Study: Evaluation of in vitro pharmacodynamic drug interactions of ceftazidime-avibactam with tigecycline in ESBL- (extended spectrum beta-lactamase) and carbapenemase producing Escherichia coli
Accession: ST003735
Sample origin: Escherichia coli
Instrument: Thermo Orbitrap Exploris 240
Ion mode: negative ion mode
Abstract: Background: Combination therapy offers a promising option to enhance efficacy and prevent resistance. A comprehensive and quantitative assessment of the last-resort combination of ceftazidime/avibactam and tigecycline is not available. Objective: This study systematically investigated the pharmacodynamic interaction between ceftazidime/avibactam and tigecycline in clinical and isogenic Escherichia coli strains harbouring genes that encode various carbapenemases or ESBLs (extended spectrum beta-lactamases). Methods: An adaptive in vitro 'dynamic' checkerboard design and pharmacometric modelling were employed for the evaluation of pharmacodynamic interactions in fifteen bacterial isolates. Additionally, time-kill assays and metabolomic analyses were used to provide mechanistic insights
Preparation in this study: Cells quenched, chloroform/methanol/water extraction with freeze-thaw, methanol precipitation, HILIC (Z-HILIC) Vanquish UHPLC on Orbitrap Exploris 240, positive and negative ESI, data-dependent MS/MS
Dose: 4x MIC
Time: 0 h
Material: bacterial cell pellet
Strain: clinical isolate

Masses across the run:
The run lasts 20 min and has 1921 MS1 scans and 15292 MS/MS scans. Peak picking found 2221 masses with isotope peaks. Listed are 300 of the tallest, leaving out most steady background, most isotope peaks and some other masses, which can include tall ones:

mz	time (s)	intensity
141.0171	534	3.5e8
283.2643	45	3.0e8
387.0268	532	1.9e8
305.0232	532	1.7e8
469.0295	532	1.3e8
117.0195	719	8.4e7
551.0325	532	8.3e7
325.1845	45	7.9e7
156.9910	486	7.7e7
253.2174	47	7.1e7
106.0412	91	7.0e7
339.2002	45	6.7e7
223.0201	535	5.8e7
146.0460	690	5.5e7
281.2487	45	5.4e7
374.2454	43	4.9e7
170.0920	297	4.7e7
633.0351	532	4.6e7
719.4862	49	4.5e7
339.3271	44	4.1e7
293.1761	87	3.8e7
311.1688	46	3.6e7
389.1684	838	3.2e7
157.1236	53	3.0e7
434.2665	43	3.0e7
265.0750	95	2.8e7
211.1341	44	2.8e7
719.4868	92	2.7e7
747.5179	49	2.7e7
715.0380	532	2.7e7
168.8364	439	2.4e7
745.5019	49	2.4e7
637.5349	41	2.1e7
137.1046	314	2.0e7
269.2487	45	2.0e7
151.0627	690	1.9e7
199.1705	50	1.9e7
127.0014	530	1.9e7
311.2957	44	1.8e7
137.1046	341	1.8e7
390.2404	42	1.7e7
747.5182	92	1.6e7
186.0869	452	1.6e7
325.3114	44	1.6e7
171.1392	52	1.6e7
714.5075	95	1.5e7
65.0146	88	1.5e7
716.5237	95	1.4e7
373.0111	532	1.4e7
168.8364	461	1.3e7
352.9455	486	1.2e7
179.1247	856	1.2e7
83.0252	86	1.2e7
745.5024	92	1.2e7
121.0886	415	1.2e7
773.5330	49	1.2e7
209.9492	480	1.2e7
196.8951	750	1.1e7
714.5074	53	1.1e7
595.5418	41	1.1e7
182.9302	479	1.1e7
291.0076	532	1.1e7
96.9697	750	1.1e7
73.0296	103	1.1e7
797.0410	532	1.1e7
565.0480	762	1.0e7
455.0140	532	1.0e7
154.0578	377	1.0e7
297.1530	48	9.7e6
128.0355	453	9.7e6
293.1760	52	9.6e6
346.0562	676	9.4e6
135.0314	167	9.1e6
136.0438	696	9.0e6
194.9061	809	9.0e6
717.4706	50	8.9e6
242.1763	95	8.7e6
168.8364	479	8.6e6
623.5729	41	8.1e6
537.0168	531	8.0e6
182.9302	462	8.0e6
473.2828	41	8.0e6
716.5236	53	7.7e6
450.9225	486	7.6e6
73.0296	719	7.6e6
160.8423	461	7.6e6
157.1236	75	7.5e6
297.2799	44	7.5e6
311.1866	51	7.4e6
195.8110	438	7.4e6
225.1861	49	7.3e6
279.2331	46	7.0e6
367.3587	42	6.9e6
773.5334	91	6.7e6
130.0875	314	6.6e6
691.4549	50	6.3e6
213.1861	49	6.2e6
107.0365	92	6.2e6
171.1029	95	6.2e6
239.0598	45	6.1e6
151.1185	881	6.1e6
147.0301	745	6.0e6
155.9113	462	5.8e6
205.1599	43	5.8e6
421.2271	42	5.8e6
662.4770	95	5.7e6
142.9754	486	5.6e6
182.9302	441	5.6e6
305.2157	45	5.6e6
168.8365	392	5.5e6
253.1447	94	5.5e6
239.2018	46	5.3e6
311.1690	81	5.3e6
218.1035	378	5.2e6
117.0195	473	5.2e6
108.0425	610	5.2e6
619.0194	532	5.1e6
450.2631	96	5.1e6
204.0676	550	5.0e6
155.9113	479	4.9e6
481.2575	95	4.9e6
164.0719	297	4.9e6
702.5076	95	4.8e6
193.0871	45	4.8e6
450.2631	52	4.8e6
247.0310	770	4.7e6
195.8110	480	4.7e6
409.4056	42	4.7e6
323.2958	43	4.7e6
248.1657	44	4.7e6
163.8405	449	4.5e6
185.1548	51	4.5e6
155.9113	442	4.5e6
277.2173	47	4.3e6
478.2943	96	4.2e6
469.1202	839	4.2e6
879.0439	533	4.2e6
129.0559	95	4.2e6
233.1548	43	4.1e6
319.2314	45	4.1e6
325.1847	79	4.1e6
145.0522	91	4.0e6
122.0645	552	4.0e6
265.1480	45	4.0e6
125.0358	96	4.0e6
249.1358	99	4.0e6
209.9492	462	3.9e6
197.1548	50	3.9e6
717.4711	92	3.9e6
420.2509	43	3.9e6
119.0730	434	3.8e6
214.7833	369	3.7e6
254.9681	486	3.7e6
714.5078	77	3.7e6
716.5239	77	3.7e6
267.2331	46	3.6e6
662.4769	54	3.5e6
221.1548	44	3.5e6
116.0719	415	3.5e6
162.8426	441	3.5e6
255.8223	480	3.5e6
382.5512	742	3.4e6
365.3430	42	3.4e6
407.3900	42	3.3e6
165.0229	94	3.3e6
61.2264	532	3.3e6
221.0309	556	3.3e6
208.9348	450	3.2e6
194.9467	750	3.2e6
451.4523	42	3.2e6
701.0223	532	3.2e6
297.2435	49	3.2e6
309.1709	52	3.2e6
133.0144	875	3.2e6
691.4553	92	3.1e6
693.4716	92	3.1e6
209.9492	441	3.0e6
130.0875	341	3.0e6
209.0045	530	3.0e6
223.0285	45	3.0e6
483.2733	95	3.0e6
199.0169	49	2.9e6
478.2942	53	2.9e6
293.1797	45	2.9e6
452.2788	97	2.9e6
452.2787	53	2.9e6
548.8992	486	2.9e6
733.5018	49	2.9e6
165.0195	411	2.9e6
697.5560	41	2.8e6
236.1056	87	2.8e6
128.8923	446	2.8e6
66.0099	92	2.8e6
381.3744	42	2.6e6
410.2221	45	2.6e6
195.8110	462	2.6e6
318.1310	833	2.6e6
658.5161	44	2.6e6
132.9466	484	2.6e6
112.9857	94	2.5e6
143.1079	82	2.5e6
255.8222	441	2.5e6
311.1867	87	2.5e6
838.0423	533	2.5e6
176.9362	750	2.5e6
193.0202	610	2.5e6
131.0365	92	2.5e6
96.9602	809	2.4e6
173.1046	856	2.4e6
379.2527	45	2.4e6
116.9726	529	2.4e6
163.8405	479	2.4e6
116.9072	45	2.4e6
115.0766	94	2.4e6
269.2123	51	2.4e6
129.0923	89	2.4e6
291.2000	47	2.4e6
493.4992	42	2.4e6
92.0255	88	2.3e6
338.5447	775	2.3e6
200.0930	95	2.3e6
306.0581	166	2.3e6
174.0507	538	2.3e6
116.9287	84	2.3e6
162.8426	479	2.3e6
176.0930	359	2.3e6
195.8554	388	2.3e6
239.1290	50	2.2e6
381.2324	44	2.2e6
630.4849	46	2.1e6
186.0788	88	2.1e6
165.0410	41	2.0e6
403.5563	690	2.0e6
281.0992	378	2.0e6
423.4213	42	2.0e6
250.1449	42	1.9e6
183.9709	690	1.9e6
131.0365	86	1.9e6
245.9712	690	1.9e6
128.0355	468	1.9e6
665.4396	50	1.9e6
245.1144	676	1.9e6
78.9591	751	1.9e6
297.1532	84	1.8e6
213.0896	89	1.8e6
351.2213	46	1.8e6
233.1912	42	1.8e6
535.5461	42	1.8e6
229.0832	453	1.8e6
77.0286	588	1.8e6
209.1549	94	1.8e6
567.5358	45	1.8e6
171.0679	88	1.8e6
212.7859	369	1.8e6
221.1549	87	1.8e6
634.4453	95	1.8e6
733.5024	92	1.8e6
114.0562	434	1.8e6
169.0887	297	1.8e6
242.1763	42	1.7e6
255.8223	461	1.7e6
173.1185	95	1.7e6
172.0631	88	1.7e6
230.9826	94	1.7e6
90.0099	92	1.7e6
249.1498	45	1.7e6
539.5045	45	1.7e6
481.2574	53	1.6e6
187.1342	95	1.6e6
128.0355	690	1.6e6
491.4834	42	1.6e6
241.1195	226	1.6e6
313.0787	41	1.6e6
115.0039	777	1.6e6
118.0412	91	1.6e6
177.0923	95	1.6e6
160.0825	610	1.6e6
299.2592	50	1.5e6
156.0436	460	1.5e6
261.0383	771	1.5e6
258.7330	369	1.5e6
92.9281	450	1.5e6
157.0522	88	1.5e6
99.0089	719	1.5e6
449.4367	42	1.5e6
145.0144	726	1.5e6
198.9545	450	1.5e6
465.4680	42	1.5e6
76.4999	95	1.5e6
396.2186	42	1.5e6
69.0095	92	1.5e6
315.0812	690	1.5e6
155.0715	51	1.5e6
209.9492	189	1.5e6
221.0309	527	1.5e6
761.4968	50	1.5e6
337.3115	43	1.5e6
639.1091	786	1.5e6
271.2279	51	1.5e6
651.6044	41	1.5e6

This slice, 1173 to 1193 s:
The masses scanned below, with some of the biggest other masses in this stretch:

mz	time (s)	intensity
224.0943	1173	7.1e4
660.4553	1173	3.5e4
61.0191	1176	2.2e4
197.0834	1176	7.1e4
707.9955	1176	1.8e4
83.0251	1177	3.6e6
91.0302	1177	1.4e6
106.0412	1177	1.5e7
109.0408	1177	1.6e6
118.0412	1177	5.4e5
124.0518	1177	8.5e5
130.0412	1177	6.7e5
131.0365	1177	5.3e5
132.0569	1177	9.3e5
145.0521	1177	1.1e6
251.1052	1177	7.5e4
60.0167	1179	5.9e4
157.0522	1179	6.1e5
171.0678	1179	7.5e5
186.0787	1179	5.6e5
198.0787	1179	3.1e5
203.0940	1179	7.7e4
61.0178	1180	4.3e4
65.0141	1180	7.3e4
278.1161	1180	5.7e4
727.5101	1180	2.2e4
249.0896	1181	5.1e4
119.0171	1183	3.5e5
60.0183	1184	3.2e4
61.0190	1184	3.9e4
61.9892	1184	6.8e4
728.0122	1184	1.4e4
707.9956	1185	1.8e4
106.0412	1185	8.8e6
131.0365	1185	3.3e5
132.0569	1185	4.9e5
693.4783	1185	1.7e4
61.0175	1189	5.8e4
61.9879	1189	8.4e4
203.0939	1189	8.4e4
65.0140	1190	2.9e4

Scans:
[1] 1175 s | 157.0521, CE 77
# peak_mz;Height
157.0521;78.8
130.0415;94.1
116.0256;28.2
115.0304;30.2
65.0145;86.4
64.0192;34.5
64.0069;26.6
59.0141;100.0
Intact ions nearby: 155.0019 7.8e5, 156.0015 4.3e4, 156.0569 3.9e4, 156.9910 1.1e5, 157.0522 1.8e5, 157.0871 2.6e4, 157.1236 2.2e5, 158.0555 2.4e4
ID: Likely formula C8H6N4 ([M-H]-, ion C8H5N4-). The spectrum may be mixed.
Ranked candidates for C8H6N4 [M-H]-: [3-(cyanoamino)phenyl]cyanamide, N#CNc1cccc(NC#N)c1 (6%); [2-(cyanoamino)phenyl]cyanamide, N#CNc1ccccc1NC#N (6%); quinoxaline-2,3-diimine, N=C1N=c2ccccc2=NC1=N (5%); [4-(cyanoamino)phenyl]cyanamide, N#CNc1ccc(NC#N)cc1 (4%); something else (79%)
Peak formulas, by exact mass: 157.0521 C8H5N4- (precursor); 130.0415 C7H4N3- loss of HCN; 65.0145 C3HN2- loss of C5H4N2; 64.0192 C4H2N- loss of C4H3N3; 64.0069 C3N2-•

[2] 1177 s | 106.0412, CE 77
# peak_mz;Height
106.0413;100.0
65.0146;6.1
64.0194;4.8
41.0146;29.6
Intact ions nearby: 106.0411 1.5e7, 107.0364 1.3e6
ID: Likely formula C5H5N3 ([M-H]-, ion C5H4N3-).
Peak formulas, by exact mass: 106.0413 C5H4N3- (precursor); 65.0146 C3HN2- loss of C2H3N; 64.0194 C4H2N- loss of CH2N2

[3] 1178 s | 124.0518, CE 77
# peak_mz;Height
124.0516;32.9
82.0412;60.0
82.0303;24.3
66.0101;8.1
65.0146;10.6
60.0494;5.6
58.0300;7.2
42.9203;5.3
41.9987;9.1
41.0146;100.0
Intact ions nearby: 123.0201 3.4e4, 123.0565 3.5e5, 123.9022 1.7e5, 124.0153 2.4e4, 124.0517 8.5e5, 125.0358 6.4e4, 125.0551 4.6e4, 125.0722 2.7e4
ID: Composition C5H6N3O-; not identified further.
Peak formulas, by exact mass: 124.0516 C5H6N3O- (precursor); 82.0412 C3H4N3- loss of C2H2O; 82.0303 C4H4NO- loss of CH2N2; 65.0146 C3HN2- loss of C2H5NO; 58.0300 C2H4NO- loss of C3H2N2; 41.9987 CNO- loss of C4H6N2

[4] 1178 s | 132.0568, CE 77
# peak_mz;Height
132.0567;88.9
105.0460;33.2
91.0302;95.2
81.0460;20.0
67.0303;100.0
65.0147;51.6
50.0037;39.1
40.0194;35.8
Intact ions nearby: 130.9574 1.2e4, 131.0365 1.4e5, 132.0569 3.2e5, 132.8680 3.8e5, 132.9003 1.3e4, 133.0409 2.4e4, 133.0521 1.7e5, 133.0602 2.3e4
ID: Composition C7H6N3-; not identified further.
Peak formulas, by exact mass: 132.0567 C7H6N3- (precursor); 105.0460 C6H5N2- loss of HCN; 91.0302 C5H3N2- loss of C2H3N; 67.0303 C3H3N2- loss of C4H3N; 65.0147 C3HN2- loss of C4H5N; 50.0037 C3N- loss of C4H6N2; 40.0194 C2H2N- loss of C5H4N2

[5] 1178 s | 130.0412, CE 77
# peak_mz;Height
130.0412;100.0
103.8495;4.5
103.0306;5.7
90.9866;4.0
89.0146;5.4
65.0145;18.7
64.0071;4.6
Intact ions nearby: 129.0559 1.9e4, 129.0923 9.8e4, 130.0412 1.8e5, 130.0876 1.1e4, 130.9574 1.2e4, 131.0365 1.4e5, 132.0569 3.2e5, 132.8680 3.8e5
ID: Composition C7H4N3-; not identified further.
Peak formulas, by exact mass: 130.0412 C7H4N3- (precursor); 65.0145 C3HN2- loss of C4H3N; 64.0071 C3N2-•

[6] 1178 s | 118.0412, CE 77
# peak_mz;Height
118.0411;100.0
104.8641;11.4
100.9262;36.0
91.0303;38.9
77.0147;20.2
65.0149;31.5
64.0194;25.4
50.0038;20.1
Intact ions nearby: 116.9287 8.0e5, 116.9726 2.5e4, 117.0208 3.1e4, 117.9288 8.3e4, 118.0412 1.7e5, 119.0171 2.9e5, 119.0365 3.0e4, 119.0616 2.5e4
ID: Likely formula C6H5N3 ([M-H]-, ion C6H4N3-).
Ranked candidates for C6H5N3 [M-H]-: 5H-pyrrolo[2,3-b]pyrazine, c1cnc2[nH]ccc2n1 (7%); propane-1,1,3-tricarbonitrile, N#CCCC(C#N)C#N (5%); Pyrazolopyrimidine, c1cnc2ccnn2c1 (3%); something else (85%)
Peak formulas, by exact mass: 118.0411 C6H4N3- (precursor); 91.0303 C5H3N2- loss of HCN; 77.0147 C4HN2- loss of C2H3N; 65.0149 C3HN2- loss of C3H3N; 64.0194 C4H2N- loss of C2H2N2; 50.0038 C3N- loss of C3H4N2

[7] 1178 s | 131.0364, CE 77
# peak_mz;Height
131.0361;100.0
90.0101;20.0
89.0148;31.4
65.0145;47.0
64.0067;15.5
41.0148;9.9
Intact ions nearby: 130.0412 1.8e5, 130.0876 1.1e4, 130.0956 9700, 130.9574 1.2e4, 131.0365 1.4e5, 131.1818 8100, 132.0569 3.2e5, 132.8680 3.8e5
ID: Composition C6H3N4-; not identified further.
Peak formulas, by exact mass: 131.0361 C6H3N4- (precursor); 90.0101 C4N3- loss of C2H3N; 65.0145 C3HN2- loss of C3H2N2; 64.0067 C3N2-•

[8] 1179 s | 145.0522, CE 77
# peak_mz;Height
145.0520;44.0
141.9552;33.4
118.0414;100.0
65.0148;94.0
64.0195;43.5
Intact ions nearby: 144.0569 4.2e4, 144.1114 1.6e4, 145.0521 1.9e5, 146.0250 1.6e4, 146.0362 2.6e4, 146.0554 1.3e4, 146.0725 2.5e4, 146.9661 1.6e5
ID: Likely formula C7H6N4 ([M-H]-, ion C7H5N4-).
Peak formulas, by exact mass: 145.0520 C7H5N4- (precursor); 118.0414 C6H4N3- loss of HCN; 65.0148 C3HN2- loss of C4H4N2; 64.0195 C4H2N- loss of C3H3N3

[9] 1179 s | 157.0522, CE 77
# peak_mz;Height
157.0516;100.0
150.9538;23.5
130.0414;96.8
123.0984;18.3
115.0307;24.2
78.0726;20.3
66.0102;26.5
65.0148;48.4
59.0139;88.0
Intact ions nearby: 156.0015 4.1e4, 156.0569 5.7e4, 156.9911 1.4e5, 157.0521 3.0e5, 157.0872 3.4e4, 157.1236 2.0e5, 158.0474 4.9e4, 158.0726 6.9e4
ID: Likely formula C8H6N4 ([M-H]-, ion C8H5N4-).
Ranked candidates for C8H6N4 [M-H]-: [3-(cyanoamino)phenyl]cyanamide, N#CNc1cccc(NC#N)c1 (3%); [2-(cyanoamino)phenyl]cyanamide, N#CNc1ccccc1NC#N (3%); quinoxaline-2,3-diimine, N=C1N=c2ccccc2=NC1=N (3%); [4-(cyanoamino)phenyl]cyanamide, N#CNc1ccc(NC#N)cc1 (3%); something else (88%)
Peak formulas, by exact mass: 157.0516 C8H5N4- (precursor); 130.0414 C7H4N3- loss of HCN; 65.0148 C3HN2- loss of C5H4N2

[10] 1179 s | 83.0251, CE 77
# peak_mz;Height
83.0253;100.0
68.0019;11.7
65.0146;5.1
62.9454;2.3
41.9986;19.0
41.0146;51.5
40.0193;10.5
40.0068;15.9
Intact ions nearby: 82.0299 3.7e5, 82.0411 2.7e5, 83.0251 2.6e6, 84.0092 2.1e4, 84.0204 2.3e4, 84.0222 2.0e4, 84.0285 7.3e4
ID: Composition C3H3N2O-; not identified further.
Peak formulas, by exact mass: 83.0253 C3H3N2O- (precursor); 68.0019 C2N2O-•; 65.0146 C3HN2- loss of H2O; 41.9986 CNO- loss of C2H3N; 40.0193 C2H2N- loss of HNCO

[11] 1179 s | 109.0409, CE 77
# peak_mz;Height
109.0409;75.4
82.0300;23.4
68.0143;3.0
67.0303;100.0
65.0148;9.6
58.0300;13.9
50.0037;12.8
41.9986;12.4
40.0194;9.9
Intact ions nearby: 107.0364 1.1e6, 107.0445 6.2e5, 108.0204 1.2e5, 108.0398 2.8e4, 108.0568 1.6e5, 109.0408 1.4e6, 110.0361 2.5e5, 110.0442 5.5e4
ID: Likely formula C5H6N2O ([M-H]-, ion C5H5N2O-).
Ranked candidates for C5H6N2O [M-H]-: N-[(Z)-2-cyanoethenyl]acetamide, CC(=O)NC=CC#N (30%); N-(1-cyanoethenyl)acetamide, C=C(C#N)NC(C)=O (8%); something else (62%)
Peak formulas, by exact mass: 109.0409 C5H5N2O- (precursor); 82.0300 C4H4NO- loss of HCN; 67.0303 C3H3N2- loss of C2H2O; 65.0148 C3HN2- loss of C2H4O; 50.0037 C3N- loss of C2H5NO; 41.9986 CNO- loss of C4H5N; 40.0194 C2H2N- loss of C3H3NO

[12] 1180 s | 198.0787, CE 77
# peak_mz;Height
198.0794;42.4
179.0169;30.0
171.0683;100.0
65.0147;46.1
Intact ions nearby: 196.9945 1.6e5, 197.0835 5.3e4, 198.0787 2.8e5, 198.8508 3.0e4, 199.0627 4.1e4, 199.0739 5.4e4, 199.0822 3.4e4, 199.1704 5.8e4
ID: Likely formula C10H9N5 ([M-H]-, ion C10H8N5-).
Peak formulas, by exact mass: 198.0794 C10H8N5- (precursor); 171.0683 C9H7N4- loss of HCN; 65.0147 C3HN2-

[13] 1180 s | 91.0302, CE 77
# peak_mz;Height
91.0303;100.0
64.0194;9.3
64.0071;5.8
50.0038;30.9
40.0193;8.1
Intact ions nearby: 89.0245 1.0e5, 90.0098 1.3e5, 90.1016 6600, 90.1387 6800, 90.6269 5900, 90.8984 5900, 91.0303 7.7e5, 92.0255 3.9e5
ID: Composition C5H3N2-; not identified further.
Peak formulas, by exact mass: 91.0303 C5H3N2- (precursor); 64.0194 C4H2N- loss of HCN; 64.0071 C3N2-•; 50.0038 C3N- loss of C2H3N

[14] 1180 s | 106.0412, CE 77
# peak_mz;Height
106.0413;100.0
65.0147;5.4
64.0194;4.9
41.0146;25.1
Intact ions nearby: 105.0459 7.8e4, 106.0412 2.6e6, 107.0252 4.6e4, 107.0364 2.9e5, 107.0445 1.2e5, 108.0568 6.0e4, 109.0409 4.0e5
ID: Likely formula C5H5N3 ([M-H]-, ion C5H4N3-).
Peak formulas, by exact mass: 106.0413 C5H4N3- (precursor); 65.0147 C3HN2- loss of C2H3N; 64.0194 C4H2N- loss of CH2N2

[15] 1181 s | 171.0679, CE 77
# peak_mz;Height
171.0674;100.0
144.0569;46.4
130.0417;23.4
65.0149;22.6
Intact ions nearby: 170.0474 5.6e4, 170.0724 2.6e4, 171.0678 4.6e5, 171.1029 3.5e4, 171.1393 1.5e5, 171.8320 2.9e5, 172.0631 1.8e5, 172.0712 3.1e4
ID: Likely formula C9H8N4 ([M-H]-, ion C9H7N4-).
Ranked candidates for C9H8N4 [M-H]-: 2,2-dimethylpropane-1,1,3,3-tetracarbonitrile, CC(C)(C(C#N)C#N)C(C#N)C#N (8%); 2-ethylpropane-1,1,3,3-tetracarbonitrile, CCC(C(C#N)C#N)C(C#N)C#N (8%); something else (84%)
Peak formulas, by exact mass: 171.0674 C9H7N4- (precursor); 144.0569 C8H6N3- loss of HCN; 130.0417 C7H4N3- loss of C2H3N; 65.0149 C3HN2-

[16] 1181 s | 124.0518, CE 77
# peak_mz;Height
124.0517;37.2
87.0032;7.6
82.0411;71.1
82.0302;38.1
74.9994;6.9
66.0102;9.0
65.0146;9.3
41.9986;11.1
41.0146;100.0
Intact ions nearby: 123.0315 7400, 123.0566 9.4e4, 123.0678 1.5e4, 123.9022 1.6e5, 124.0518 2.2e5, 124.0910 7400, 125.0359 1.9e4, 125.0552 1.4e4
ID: Composition C5H6N3O-; not identified further.
Peak formulas, by exact mass: 124.0517 C5H6N3O- (precursor); 82.0411 C3H4N3- loss of C2H2O; 82.0302 C4H4NO- loss of CH2N2; 65.0146 C3HN2- loss of C2H5NO; 41.9986 CNO- loss of C4H6N2

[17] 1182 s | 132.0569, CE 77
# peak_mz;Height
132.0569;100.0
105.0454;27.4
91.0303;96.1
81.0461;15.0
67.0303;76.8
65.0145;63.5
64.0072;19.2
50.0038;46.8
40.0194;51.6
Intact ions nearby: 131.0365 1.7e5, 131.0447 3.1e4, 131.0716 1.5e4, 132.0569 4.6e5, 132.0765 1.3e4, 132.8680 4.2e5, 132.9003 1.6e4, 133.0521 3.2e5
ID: Composition C7H6N3-; not identified further.
Peak formulas, by exact mass: 132.0569 C7H6N3- (precursor); 105.0454 C6H5N2- loss of HCN; 91.0303 C5H3N2- loss of C2H3N; 67.0303 C3H3N2- loss of C4H3N; 65.0145 C3HN2- loss of C4H5N; 64.0072 C3N2-•; 50.0038 C3N- loss of C4H6N2; 40.0194 C2H2N- loss of C5H4N2

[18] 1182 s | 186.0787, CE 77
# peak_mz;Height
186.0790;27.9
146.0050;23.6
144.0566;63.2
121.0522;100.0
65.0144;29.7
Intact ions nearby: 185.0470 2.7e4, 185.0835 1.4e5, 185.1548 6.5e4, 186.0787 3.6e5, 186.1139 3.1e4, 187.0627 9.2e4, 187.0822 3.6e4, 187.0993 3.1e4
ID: Likely formula C9H9N5 ([M-H]-, ion C9H8N5-).
Peak formulas, by exact mass: 186.0790 C9H8N5- (precursor); 144.0566 C8H6N3- loss of CH2N2; 121.0522 C5H5N4- loss of C4H3N; 65.0144 C3HN2-

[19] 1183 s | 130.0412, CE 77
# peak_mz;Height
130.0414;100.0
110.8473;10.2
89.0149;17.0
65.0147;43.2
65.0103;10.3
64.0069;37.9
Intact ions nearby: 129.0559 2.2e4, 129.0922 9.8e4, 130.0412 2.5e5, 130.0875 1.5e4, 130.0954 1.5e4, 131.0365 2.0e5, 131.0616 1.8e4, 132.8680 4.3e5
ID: Composition C7H4N3-; not identified further.
Peak formulas, by exact mass: 130.0414 C7H4N3- (precursor); 65.0147 C3HN2- loss of C4H3N; 64.0069 C3N2-•

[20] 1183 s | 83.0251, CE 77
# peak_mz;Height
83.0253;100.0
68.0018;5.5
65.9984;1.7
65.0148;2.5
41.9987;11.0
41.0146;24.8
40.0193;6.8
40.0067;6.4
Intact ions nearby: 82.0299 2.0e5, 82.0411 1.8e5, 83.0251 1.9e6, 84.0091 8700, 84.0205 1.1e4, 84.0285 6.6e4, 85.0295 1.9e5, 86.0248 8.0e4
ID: Composition C3H3N2O-; not identified further.
Peak formulas, by exact mass: 83.0253 C3H3N2O- (precursor); 68.0018 C2N2O-•; 65.9984 C3NO- loss of NH3; 65.0148 C3HN2- loss of H2O; 41.9987 CNO- loss of C2H3N; 40.0193 C2H2N- loss of HNCO

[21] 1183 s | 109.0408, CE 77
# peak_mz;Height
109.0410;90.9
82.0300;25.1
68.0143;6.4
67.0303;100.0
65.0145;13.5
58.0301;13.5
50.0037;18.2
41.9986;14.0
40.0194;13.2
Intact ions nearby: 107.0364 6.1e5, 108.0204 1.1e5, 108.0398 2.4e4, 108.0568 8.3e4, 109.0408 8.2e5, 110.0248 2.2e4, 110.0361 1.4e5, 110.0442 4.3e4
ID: Likely formula C5H6N2O ([M-H]-, ion C5H5N2O-).
Ranked candidates for C5H6N2O [M-H]-: N-[(Z)-2-cyanoethenyl]acetamide, CC(=O)NC=CC#N (30%); N-(1-cyanoethenyl)acetamide, C=C(C#N)NC(C)=O (8%); something else (62%)
Peak formulas, by exact mass: 109.0410 C5H5N2O- (precursor); 82.0300 C4H4NO- loss of HCN; 68.0143 C3H2NO- loss of C2H3N; 67.0303 C3H3N2- loss of C2H2O; 65.0145 C3HN2- loss of C2H4O; 50.0037 C3N- loss of C2H5NO; 41.9986 CNO- loss of C4H5N; 40.0194 C2H2N- loss of C3H3NO

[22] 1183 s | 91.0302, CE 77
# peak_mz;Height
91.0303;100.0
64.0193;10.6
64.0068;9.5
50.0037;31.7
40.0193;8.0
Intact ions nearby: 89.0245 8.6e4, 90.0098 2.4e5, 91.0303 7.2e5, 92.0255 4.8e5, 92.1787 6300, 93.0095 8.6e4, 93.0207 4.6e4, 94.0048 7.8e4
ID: Composition C5H3N2-; not identified further.
Peak formulas, by exact mass: 91.0303 C5H3N2- (precursor); 64.0193 C4H2N- loss of HCN; 64.0068 C3N2-•; 50.0037 C3N- loss of C2H3N

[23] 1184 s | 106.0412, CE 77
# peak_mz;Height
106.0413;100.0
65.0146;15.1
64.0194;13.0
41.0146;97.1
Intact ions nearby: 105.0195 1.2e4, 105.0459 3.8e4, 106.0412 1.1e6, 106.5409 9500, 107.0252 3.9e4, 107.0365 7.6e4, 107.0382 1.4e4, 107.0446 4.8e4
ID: Likely formula C5H5N3 ([M-H]-, ion C5H4N3-).
Peak formulas, by exact mass: 106.0413 C5H4N3- (precursor); 65.0146 C3HN2- loss of C2H3N; 64.0194 C4H2N- loss of CH2N2

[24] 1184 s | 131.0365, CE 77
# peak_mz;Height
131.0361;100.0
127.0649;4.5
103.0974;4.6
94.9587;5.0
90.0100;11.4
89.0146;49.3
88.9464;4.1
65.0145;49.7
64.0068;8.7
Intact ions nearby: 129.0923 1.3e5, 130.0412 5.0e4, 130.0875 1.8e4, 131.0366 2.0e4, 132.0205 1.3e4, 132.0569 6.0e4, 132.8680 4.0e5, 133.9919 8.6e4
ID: Composition C6H3N4-; not identified further. Class: Organonitrogen compounds.
Peak formulas, by exact mass: 131.0361 C6H3N4- (precursor); 90.0100 C4N3- loss of C2H3N; 65.0145 C3HN2- loss of C3H2N2; 64.0068 C3N2-•

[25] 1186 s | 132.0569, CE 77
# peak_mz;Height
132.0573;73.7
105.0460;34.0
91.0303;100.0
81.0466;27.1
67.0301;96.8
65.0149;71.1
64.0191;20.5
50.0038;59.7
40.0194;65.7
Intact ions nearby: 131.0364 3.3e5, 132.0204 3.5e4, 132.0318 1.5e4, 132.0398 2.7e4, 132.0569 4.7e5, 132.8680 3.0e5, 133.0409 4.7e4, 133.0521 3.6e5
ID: Composition C7H6N3-; not identified further.
Peak formulas, by exact mass: 132.0573 C7H6N3- (precursor); 105.0460 C6H5N2- loss of HCN; 91.0303 C5H3N2- loss of C2H3N; 67.0301 C3H3N2- loss of C4H3N; 65.0149 C3HN2- loss of C4H5N; 64.0191 C4H2N- loss of C3H4N2; 50.0038 C3N- loss of C4H6N2; 40.0194 C2H2N- loss of C5H4N2

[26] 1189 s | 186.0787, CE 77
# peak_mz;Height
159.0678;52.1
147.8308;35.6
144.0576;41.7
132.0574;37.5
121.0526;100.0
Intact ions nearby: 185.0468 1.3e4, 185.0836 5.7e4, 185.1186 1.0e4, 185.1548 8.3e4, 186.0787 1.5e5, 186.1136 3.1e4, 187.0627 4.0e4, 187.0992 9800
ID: Likely formula C9H9N5 ([M-H]-, ion C9H8N5-).
Peak formulas, by exact mass: 159.0678 C8H7N4- loss of HCN; 144.0576 C8H6N3- loss of CH2N2; 132.0574 C7H6N3- loss of C2H2N2; 121.0526 C5H5N4- loss of C4H3N

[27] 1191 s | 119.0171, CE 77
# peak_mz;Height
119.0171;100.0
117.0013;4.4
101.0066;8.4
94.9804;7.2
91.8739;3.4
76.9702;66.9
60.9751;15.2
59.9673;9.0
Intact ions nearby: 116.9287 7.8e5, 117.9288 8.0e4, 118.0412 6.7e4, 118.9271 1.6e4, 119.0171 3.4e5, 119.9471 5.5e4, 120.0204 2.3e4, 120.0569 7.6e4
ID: Ion formula probably C4H7O2S-.
Peak formulas, by exact mass: 119.0171 C4H7O2S- (precursor); 101.0066 C4H5OS- loss of H2O; 76.9702 CHO2S- loss of C3H6; 60.9751 CHOS- loss of C3H6O

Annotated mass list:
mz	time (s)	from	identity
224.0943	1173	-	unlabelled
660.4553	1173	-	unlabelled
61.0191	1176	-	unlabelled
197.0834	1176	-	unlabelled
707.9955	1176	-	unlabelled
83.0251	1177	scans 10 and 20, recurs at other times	C3H3N2O- (perhaps background, or a peak's tail)
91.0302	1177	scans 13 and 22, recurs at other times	C5H3N2- (perhaps background, or a peak's tail)
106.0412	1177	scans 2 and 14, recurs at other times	probably C5H5N3 [M-H]- (perhaps background, or a peak's tail)
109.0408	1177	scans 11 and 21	probably C5H6N2O [M-H]-
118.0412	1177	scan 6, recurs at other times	probably C6H5N3 [M-H]- (perhaps background, or a peak's tail)
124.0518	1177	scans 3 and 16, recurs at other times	C5H6N3O- (perhaps background, or a peak's tail)
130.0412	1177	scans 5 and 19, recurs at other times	C7H4N3- (perhaps background, or a peak's tail)
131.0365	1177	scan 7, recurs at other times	C6H3N4- (perhaps background, or a peak's tail)
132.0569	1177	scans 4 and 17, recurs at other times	C7H6N3- (perhaps background, or a peak's tail)
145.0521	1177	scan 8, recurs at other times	probably C7H6N4 [M-H]- (perhaps background, or a peak's tail)
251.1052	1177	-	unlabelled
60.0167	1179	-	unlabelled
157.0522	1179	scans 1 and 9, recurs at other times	probably C8H6N4 [M-H]- (the spectrum may be mixed) (perhaps background, or a peak's tail)
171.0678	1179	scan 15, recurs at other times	probably C9H8N4 [M-H]- (perhaps background, or a peak's tail)
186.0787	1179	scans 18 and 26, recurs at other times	probably C9H9N5 [M-H]- (perhaps background, or a peak's tail)
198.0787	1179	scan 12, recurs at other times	probably C10H9N5 [M-H]- (perhaps background, or a peak's tail)
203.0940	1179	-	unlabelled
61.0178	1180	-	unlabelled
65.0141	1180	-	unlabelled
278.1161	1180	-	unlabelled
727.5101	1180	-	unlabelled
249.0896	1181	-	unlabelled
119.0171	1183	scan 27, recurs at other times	tentatively C4H7O2S- (perhaps background, or a peak's tail)
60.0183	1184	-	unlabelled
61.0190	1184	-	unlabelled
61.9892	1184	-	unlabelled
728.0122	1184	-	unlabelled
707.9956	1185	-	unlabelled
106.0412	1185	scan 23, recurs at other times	probably C5H5N3 [M-H]- (perhaps background, or a peak's tail)
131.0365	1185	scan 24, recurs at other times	C6H3N4- (perhaps background, or a peak's tail)
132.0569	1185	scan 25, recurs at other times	C7H6N3- (perhaps background, or a peak's tail)
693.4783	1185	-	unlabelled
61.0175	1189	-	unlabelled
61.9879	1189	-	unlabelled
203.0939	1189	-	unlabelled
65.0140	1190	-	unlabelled